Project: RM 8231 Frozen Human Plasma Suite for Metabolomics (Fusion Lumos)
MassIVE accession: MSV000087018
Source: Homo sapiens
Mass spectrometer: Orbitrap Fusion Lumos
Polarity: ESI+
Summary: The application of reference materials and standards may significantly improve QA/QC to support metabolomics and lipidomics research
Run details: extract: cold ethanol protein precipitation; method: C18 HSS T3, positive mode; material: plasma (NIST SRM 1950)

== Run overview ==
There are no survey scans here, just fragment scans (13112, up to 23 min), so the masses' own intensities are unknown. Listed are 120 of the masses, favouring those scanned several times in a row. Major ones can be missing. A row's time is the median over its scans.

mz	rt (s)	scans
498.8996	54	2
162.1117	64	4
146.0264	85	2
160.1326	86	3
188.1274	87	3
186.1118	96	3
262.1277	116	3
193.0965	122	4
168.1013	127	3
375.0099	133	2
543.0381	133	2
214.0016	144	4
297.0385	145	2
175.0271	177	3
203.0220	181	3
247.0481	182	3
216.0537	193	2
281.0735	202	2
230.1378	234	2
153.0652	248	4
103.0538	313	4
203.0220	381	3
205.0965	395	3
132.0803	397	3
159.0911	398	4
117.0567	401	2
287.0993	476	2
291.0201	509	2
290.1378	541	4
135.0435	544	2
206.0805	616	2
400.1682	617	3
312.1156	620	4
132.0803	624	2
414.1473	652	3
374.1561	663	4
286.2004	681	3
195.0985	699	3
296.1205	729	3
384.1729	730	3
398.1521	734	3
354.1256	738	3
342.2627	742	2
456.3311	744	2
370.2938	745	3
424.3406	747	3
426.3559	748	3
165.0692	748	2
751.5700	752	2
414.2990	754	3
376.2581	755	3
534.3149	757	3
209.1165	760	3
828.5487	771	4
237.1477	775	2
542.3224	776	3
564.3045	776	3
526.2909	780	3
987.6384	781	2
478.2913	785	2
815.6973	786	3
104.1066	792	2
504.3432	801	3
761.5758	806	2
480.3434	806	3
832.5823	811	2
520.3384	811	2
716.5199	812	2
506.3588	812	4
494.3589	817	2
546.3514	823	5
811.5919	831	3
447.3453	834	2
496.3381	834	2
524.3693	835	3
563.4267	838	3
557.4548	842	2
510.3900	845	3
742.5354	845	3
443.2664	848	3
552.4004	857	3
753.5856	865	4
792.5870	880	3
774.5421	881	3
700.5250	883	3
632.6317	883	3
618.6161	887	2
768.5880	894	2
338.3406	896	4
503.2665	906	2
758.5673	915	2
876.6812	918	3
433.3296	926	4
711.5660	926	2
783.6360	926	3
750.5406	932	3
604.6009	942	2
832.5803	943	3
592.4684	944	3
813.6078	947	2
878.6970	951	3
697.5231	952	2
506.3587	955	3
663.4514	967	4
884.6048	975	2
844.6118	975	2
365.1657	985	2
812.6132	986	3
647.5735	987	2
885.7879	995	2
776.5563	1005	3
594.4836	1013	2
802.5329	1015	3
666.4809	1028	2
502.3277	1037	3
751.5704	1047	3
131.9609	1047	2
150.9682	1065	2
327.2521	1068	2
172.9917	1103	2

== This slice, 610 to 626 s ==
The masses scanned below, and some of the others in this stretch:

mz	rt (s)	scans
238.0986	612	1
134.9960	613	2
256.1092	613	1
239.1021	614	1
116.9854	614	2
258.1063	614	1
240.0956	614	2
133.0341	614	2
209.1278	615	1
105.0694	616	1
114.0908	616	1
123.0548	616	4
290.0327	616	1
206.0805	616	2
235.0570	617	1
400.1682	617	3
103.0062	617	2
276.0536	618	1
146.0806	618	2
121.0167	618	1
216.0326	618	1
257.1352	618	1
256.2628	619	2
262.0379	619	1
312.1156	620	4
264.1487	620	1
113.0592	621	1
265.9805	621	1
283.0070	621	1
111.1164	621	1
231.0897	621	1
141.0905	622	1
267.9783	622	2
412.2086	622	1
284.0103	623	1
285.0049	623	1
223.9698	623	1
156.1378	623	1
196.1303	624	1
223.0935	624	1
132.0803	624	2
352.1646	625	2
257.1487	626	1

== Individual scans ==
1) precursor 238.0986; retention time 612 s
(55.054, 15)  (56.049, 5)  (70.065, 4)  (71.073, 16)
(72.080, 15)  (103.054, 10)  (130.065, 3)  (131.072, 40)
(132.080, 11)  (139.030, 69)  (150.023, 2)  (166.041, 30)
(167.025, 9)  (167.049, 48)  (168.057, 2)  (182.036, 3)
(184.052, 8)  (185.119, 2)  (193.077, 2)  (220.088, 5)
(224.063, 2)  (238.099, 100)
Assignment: Ion formula C13H17ClNO+; adduct and structure open. Confidence 1.00. Likely class: Oxazinanes.
Peaks: 238.099 C13H17ClNO+ precursor | 184.052 C9H11ClNO+ (C4H6 lost) | 182.036 C9H9ClNO+ (C4H8 lost) | 167.049 C9H10ClN+• | 167.025 C9H8ClO+ (C4H9N lost) | 166.041 C9H9ClN+ (C4H8O lost) | 139.030 C8H8Cl+ (C5H9NO lost) | 132.080 C9H10N+ | 131.072 C9H9N+• | 130.065 C9H8N+ | 103.054 C8H7+ | 72.080 C4H10N+ | 70.065 C4H8N+ | 56.049 C3H6N+ | 55.054 C4H7+

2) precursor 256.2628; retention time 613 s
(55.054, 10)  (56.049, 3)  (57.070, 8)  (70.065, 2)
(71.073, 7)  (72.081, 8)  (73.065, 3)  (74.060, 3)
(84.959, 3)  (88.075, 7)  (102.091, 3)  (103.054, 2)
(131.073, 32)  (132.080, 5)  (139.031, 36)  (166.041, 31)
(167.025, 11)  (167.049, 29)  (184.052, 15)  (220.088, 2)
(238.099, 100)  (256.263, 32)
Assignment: Ion formula C16H34NO+; adduct and structure open. This scan alone may not settle the call. Some main peaks are unassigned, so the spectrum may be mixed.

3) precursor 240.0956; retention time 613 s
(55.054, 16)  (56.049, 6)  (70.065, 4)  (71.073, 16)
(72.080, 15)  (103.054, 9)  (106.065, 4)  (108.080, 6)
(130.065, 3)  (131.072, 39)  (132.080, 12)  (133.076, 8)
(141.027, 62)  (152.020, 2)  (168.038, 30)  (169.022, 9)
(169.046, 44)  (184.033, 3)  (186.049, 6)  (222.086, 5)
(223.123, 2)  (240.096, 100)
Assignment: Ion formula C13H17ClNO+; adduct and structure open. What was isolated is the M+2 isotope of that ion.

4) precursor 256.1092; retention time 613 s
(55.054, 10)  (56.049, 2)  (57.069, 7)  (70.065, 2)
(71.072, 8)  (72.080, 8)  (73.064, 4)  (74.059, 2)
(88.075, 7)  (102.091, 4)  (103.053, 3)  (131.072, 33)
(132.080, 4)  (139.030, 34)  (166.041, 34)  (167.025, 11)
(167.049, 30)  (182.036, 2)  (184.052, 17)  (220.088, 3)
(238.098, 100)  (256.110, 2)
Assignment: C13H18ClNO2, seen as [M+H]+. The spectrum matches Radafaxine, CC1NC(C)(C)COC1(O)c1cccc(Cl)c1 (MSI level 2). Isomers are not excluded. Compound class: Oxazinanes.
Peaks: 256.110 C13H19ClNO2+ precursor | 238.098 C13H17ClNO+ (H2O lost) | 220.088 C13H15ClN+ (2 H2O lost) | 184.052 C9H11ClNO+ (C4H8O lost) | 182.036 C9H9ClNO+ (C4H10O lost) | 167.049 C9H10ClN+• | 167.025 C9H8ClO+ (C4H11NO lost) | 166.041 C9H9ClN+ (C4H10O2 lost) | 139.030 C8H8Cl+ | 132.080 C9H10N+ | 131.072 C9H9N+• | 103.053 C8H7+ | 72.080 C4H10N+ | 70.065 C4H8N+ | 56.049 C3H6N+ | 55.054 C4H7+

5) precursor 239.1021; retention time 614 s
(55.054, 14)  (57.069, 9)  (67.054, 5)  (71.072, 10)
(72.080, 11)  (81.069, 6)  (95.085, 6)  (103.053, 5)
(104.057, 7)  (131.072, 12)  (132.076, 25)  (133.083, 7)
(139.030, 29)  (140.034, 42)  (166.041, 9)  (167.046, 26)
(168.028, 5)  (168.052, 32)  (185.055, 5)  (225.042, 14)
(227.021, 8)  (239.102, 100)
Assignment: Ion formula C13H17ClNO+; adduct and structure open. What was isolated is the M+1 isotope of that ion.

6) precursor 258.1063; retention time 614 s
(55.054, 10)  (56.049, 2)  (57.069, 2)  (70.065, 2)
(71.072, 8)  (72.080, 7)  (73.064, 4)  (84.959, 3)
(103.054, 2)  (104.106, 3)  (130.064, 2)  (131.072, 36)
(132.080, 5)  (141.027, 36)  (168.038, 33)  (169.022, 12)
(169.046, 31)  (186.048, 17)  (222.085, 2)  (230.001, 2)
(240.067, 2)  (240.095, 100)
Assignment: Tentative composition C13H19ClNO2+. What was isolated is the M+2 isotope of that ion.

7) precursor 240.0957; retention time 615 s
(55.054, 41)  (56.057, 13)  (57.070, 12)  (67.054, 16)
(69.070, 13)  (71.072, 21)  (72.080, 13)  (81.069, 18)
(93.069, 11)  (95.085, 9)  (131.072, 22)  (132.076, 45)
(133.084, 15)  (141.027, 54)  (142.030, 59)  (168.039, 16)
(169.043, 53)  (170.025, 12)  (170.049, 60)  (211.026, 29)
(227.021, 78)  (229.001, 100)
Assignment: Tentative composition C13H17ClNO+. What was isolated is the M+2 isotope of that ion.

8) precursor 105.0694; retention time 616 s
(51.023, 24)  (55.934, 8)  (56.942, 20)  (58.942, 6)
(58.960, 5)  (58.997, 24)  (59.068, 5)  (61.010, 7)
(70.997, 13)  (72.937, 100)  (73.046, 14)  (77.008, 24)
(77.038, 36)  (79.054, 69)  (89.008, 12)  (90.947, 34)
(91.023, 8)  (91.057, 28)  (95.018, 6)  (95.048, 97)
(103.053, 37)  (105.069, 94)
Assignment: Tentative composition C8H9+. Some main peaks are unassigned, so the spectrum may be mixed.

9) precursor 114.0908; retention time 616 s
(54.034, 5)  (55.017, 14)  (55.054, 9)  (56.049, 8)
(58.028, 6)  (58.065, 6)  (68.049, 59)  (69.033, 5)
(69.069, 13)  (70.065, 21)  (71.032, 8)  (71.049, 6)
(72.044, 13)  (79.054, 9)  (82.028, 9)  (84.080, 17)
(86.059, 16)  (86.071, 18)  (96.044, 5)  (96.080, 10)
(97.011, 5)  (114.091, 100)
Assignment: Ion C6H12NO+, likely [M+H]+ of C6H11NO; structure open. Confidence 0.72.
Peaks: 114.091 C6H12NO+ precursor | 96.080 C6H10N+ (H2O lost) | 86.059 C4H8NO+ (C2H4 lost) | 84.080 C5H10N+ (CH2O lost) | 79.054 C6H7+ (H2O + NH3 lost) | 72.044 C3H6NO+ (C3H6 lost) | 71.049 C4H7O+ (C2H5N lost) | 70.065 C4H8N+ (C2H4O lost) | 69.069 C5H9+ (CH3NO lost) | 69.033 C4H5O+ (C2H7N lost) | 68.049 C4H6N+ (C2H6O lost) | 58.065 C3H8N+ (C3H4O lost) | 58.028 C2H4NO+ (C4H8 lost) | 56.049 C3H6N+ (C3H6O lost) | 55.054 C4H7+ (C2H5NO lost) | 55.017 C3H3O+ (C3H9N lost) | 54.034 C3H4N+ (C3H8O lost)
Ranked candidates for C6H11NO [M+H]+: Caprolactam, OC1=NCCCCC1: 33% | 2-imino-4-methylpentanal, CC(C)CC(=N)C=O: 5% | 2-iminohexanal, CCCCC(=N)C=O: 5% | something else: 57%

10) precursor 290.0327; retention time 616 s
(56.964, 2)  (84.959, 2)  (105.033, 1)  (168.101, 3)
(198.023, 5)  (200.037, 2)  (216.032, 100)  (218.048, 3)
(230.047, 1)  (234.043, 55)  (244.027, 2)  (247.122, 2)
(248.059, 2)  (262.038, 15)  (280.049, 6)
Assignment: Probably not a sample metabolite as such: calcium adduct ion, CaC12H12NO5+. Confidence 0.55.

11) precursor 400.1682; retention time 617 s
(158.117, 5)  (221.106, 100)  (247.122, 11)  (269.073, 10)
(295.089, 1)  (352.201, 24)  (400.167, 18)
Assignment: Quetiapine Sulfoxide, C21H25N3O3S, [M+H]+, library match (level 2). SMILES N1(C2=Nc3ccccc3[S+]([O-])c3ccccc32)CCN(CCOCCO)CC1.
Peaks: 400.167 C21H26N3O3S+ precursor | 352.201 C21H26N3O2+ (OS lost) | 269.073 C15H13N2OS+ | 158.117 C8H16NO2+

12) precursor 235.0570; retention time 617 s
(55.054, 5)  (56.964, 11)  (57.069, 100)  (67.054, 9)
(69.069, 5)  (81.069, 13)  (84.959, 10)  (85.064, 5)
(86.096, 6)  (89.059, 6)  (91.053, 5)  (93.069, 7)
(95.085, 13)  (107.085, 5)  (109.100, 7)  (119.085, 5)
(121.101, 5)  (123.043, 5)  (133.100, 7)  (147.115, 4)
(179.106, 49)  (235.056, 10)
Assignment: Low-mass fragments fit 123.043 C7H7O2+, 107.085 C8H11+, 95.085 C7H11+, 93.069 C7H9+, 91.053 C7H7+, 89.059 C4H9O2+, 86.096 C5H12N+, 81.069 C6H9+, 69.069 C5H9+, 67.054 C5H7+, 57.069 C4H9+, 55.054 C4H7+.

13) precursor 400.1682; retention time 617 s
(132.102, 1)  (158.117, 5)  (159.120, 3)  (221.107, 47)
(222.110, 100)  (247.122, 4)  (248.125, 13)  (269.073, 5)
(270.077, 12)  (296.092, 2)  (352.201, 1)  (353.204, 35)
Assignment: Tentative composition C21H26N3O3S+. Some main peaks are unassigned, so the spectrum may be mixed.

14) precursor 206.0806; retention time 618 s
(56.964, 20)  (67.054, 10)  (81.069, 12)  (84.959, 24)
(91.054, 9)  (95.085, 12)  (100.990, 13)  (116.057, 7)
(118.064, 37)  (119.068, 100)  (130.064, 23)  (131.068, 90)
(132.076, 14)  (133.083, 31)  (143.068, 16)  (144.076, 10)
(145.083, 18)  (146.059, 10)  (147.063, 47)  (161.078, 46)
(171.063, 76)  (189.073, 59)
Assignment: Ion C11H12NO3+, likely [M+H]+ of C11H11NO3; structure open. Some main peaks are unassigned, so the spectrum may be mixed.

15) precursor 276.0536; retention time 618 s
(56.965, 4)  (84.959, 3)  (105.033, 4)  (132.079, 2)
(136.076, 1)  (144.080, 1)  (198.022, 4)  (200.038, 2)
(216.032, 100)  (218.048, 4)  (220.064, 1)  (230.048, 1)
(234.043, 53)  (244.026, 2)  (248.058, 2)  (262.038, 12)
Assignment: Reads as metal adduct ion. Confidence 0.70.

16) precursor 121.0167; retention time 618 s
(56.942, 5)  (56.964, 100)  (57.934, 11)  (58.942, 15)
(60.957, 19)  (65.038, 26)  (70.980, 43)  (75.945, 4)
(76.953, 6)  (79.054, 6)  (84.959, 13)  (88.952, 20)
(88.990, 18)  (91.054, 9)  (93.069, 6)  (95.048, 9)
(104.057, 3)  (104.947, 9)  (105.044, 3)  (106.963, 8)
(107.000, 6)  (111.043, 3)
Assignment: Reads as inorganic or metal-containing ion. Confidence 0.80.

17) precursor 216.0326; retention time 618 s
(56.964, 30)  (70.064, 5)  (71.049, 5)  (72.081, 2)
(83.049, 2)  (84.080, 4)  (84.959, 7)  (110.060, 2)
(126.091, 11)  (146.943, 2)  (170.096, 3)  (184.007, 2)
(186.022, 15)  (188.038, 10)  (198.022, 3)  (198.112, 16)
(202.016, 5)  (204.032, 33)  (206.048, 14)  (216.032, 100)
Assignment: Probably not a sample metabolite as such: calcium adduct ion, CaC10H10NO2+. Confidence 0.59.

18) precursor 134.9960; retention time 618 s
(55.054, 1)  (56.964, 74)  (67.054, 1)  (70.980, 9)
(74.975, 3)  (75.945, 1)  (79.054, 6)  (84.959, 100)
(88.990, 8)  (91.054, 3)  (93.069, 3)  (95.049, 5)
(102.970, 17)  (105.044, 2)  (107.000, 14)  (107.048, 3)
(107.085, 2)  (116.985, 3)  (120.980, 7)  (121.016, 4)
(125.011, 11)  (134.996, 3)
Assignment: Probably not a sample metabolite as such: calcium adduct ion, CaC2H7O4+. Confidence 0.78.

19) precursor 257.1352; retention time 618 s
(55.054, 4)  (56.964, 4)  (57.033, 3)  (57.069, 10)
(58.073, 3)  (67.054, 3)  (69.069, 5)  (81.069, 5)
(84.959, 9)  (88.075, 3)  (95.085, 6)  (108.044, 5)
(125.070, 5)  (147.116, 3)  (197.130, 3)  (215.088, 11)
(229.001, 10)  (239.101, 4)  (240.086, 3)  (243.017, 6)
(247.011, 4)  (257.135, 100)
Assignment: Precursor loses C3H6 to 215.088. Low-mass fragments fit 147.116 C11H15+, 125.070 C6H9N2O+, 108.044 C6H6NO+, 95.085 C7H11+, 88.075 C4H10NO+, 81.069 C6H9+, 69.069 C5H9+, 67.054 C5H7+, 57.069 C4H9+, 57.033 C3H5O+, 55.054 C4H7+.

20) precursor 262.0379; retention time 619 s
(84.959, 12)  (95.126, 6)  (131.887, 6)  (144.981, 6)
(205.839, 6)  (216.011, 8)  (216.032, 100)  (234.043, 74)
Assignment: Precursor loses CO to 234.043, CH2O2 to 216.032. Tentative formulas, best first: C11H14Cl2NO2+ 0.53. Top candidate: [M+H]+ of C11H13Cl2NO2. Assuming C11H14Cl2NO2+: fragment formulas: 234.043 C10H14Cl2NO+, 216.032 C10H12Cl2N+, 144.981 C3H7Cl2O2+, 84.959 CH3Cl2+.

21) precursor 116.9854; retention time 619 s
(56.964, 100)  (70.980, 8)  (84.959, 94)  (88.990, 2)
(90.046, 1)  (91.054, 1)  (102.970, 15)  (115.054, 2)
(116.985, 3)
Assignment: Reads as inorganic or metal-containing ion. Confidence 0.80.

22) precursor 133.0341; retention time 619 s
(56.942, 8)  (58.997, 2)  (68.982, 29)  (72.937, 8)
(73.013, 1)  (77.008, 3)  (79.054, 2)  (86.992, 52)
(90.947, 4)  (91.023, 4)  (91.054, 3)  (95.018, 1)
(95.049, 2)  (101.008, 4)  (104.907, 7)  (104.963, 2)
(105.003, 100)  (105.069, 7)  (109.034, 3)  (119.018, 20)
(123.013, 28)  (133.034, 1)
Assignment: Probably not a sample metabolite as such: magnesium adduct ion, MgC3H9O4+. Confidence 0.97.

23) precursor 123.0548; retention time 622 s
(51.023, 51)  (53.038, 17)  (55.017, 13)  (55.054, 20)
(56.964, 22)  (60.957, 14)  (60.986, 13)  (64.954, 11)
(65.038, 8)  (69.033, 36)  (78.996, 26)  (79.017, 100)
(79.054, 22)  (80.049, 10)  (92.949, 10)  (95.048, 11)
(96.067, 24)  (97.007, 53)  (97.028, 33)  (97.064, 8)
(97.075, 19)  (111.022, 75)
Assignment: Ion formula C6H7N2O+; adduct and structure open. This scan alone may not settle the call. Some main peaks are unassigned, so the spectrum may be mixed.

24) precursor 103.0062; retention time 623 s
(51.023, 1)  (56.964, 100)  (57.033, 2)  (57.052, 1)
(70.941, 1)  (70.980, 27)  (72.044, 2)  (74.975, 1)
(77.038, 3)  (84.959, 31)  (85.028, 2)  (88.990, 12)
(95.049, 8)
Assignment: Reads as inorganic or metal-containing ion. Confidence 0.80.

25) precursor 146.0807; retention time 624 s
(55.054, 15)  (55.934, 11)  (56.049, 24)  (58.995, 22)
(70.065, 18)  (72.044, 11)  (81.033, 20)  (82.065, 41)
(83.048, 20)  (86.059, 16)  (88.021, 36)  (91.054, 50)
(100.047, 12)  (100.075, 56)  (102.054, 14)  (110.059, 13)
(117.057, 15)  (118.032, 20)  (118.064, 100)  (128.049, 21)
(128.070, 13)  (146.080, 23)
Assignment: Tentative composition C6H12NO3+.

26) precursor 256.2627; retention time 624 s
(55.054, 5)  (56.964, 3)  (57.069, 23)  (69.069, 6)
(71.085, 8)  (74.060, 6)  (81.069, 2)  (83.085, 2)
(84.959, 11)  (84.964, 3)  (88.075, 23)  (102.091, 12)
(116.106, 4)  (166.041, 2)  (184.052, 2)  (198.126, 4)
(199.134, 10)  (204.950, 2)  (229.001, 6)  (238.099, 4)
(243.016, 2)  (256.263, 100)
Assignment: Likely Palmitamide, CCCCCCCCCCCCCCCC(N)=O or a close isomer (C16H33NO, [M+H]+). Confidence 0.75. Likely class: Fatty Acyls.
Peaks: 256.263 C16H34NO+ precursor | 116.106 C6H14NO+ | 102.091 C5H12NO+ | 88.075 C4H10NO+ | 83.085 C6H11+ | 81.069 C6H9+ | 74.060 C3H8NO+ | 71.085 C5H11+ | 69.069 C5H9+ | 57.069 C4H9+ | 55.054 C4H7+
Ranked candidates for C16H33NO [M+H]+: Palmitamide, CCCCCCCCCCCCCCCC(N)=O: 43% | something else: 57%

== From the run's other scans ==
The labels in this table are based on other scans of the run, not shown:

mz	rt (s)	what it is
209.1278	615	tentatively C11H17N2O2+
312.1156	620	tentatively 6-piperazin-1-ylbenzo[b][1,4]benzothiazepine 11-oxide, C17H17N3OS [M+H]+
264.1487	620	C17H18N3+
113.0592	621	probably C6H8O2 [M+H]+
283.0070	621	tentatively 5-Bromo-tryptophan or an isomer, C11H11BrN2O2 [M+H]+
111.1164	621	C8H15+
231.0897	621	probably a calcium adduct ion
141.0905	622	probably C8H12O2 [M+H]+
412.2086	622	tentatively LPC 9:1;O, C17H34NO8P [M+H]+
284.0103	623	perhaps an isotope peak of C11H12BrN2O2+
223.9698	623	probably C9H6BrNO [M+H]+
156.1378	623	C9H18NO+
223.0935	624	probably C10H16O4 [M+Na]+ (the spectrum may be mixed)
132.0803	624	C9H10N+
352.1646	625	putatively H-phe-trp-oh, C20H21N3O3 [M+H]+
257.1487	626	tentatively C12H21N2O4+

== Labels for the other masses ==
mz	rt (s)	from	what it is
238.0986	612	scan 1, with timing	probably [M+H-H2O]+ of the molecule that gives 256.1092 (putatively Radafaxine)
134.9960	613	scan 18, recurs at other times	probably a calcium adduct ion (perhaps background, or a peak's tail)
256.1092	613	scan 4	putatively Radafaxine, C13H18ClNO2 [M+H]+
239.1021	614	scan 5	perhaps an isotope peak of C13H17ClNO+
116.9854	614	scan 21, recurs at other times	probably an inorganic or metal-containing ion (perhaps background, or a peak's tail)
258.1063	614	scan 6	perhaps an isotope peak of C13H19ClNO2+
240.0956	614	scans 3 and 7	perhaps an isotope peak of C13H17ClNO+
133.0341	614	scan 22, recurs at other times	probably a magnesium adduct ion (perhaps background, or a peak's tail)
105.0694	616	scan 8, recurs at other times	tentatively C8H9+ (the spectrum may be mixed) (perhaps background, or a peak's tail)
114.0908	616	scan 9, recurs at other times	probably C6H11NO [M+H]+ (perhaps background, or a peak's tail)
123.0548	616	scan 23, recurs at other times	probably C6H7N2O+ (the spectrum may be mixed) (perhaps background, or a peak's tail)
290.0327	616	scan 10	probably a calcium adduct ion
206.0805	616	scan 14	probably C11H11NO3 [M+H]+ (the spectrum may be mixed)
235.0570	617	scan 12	unlabelled
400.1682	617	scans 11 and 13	putatively Quetiapine Sulfoxide, C21H25N3O3S [M+H]+
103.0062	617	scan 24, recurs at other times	probably an inorganic or metal-containing ion (perhaps background, or a peak's tail)
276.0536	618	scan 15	probably a metal adduct ion
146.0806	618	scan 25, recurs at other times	tentatively C6H12NO3+ (perhaps background, or a peak's tail)
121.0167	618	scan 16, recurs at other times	probably an inorganic or metal-containing ion (perhaps background, or a peak's tail)
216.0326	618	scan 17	probably a calcium adduct ion
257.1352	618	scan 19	unlabelled
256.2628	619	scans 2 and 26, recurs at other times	likely Palmitamide or an isomer, C16H33NO [M+H]+, usually a lab contaminant (perhaps background, or a peak's tail)
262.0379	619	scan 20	unlabelled
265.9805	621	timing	probably [M+H-NH3]+ of the molecule that gives 283.0070 (tentatively 5-Bromo-tryptophan or an isomer)
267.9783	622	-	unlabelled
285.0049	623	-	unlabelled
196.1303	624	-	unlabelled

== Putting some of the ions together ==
- At 613 s, 2 masses probably come from one molecule, putatively Radafaxine (C13H18ClNO2): 256.1092 [M+H]+ and 238.0986 [M+H-H2O]+.
- At 621 s, 2 masses probably come from one molecule, tentatively 5-Bromo-tryptophan or an isomer (C11H11BrN2O2): 283.0070 [M+H]+ and 265.9805 [M+H-NH3]+.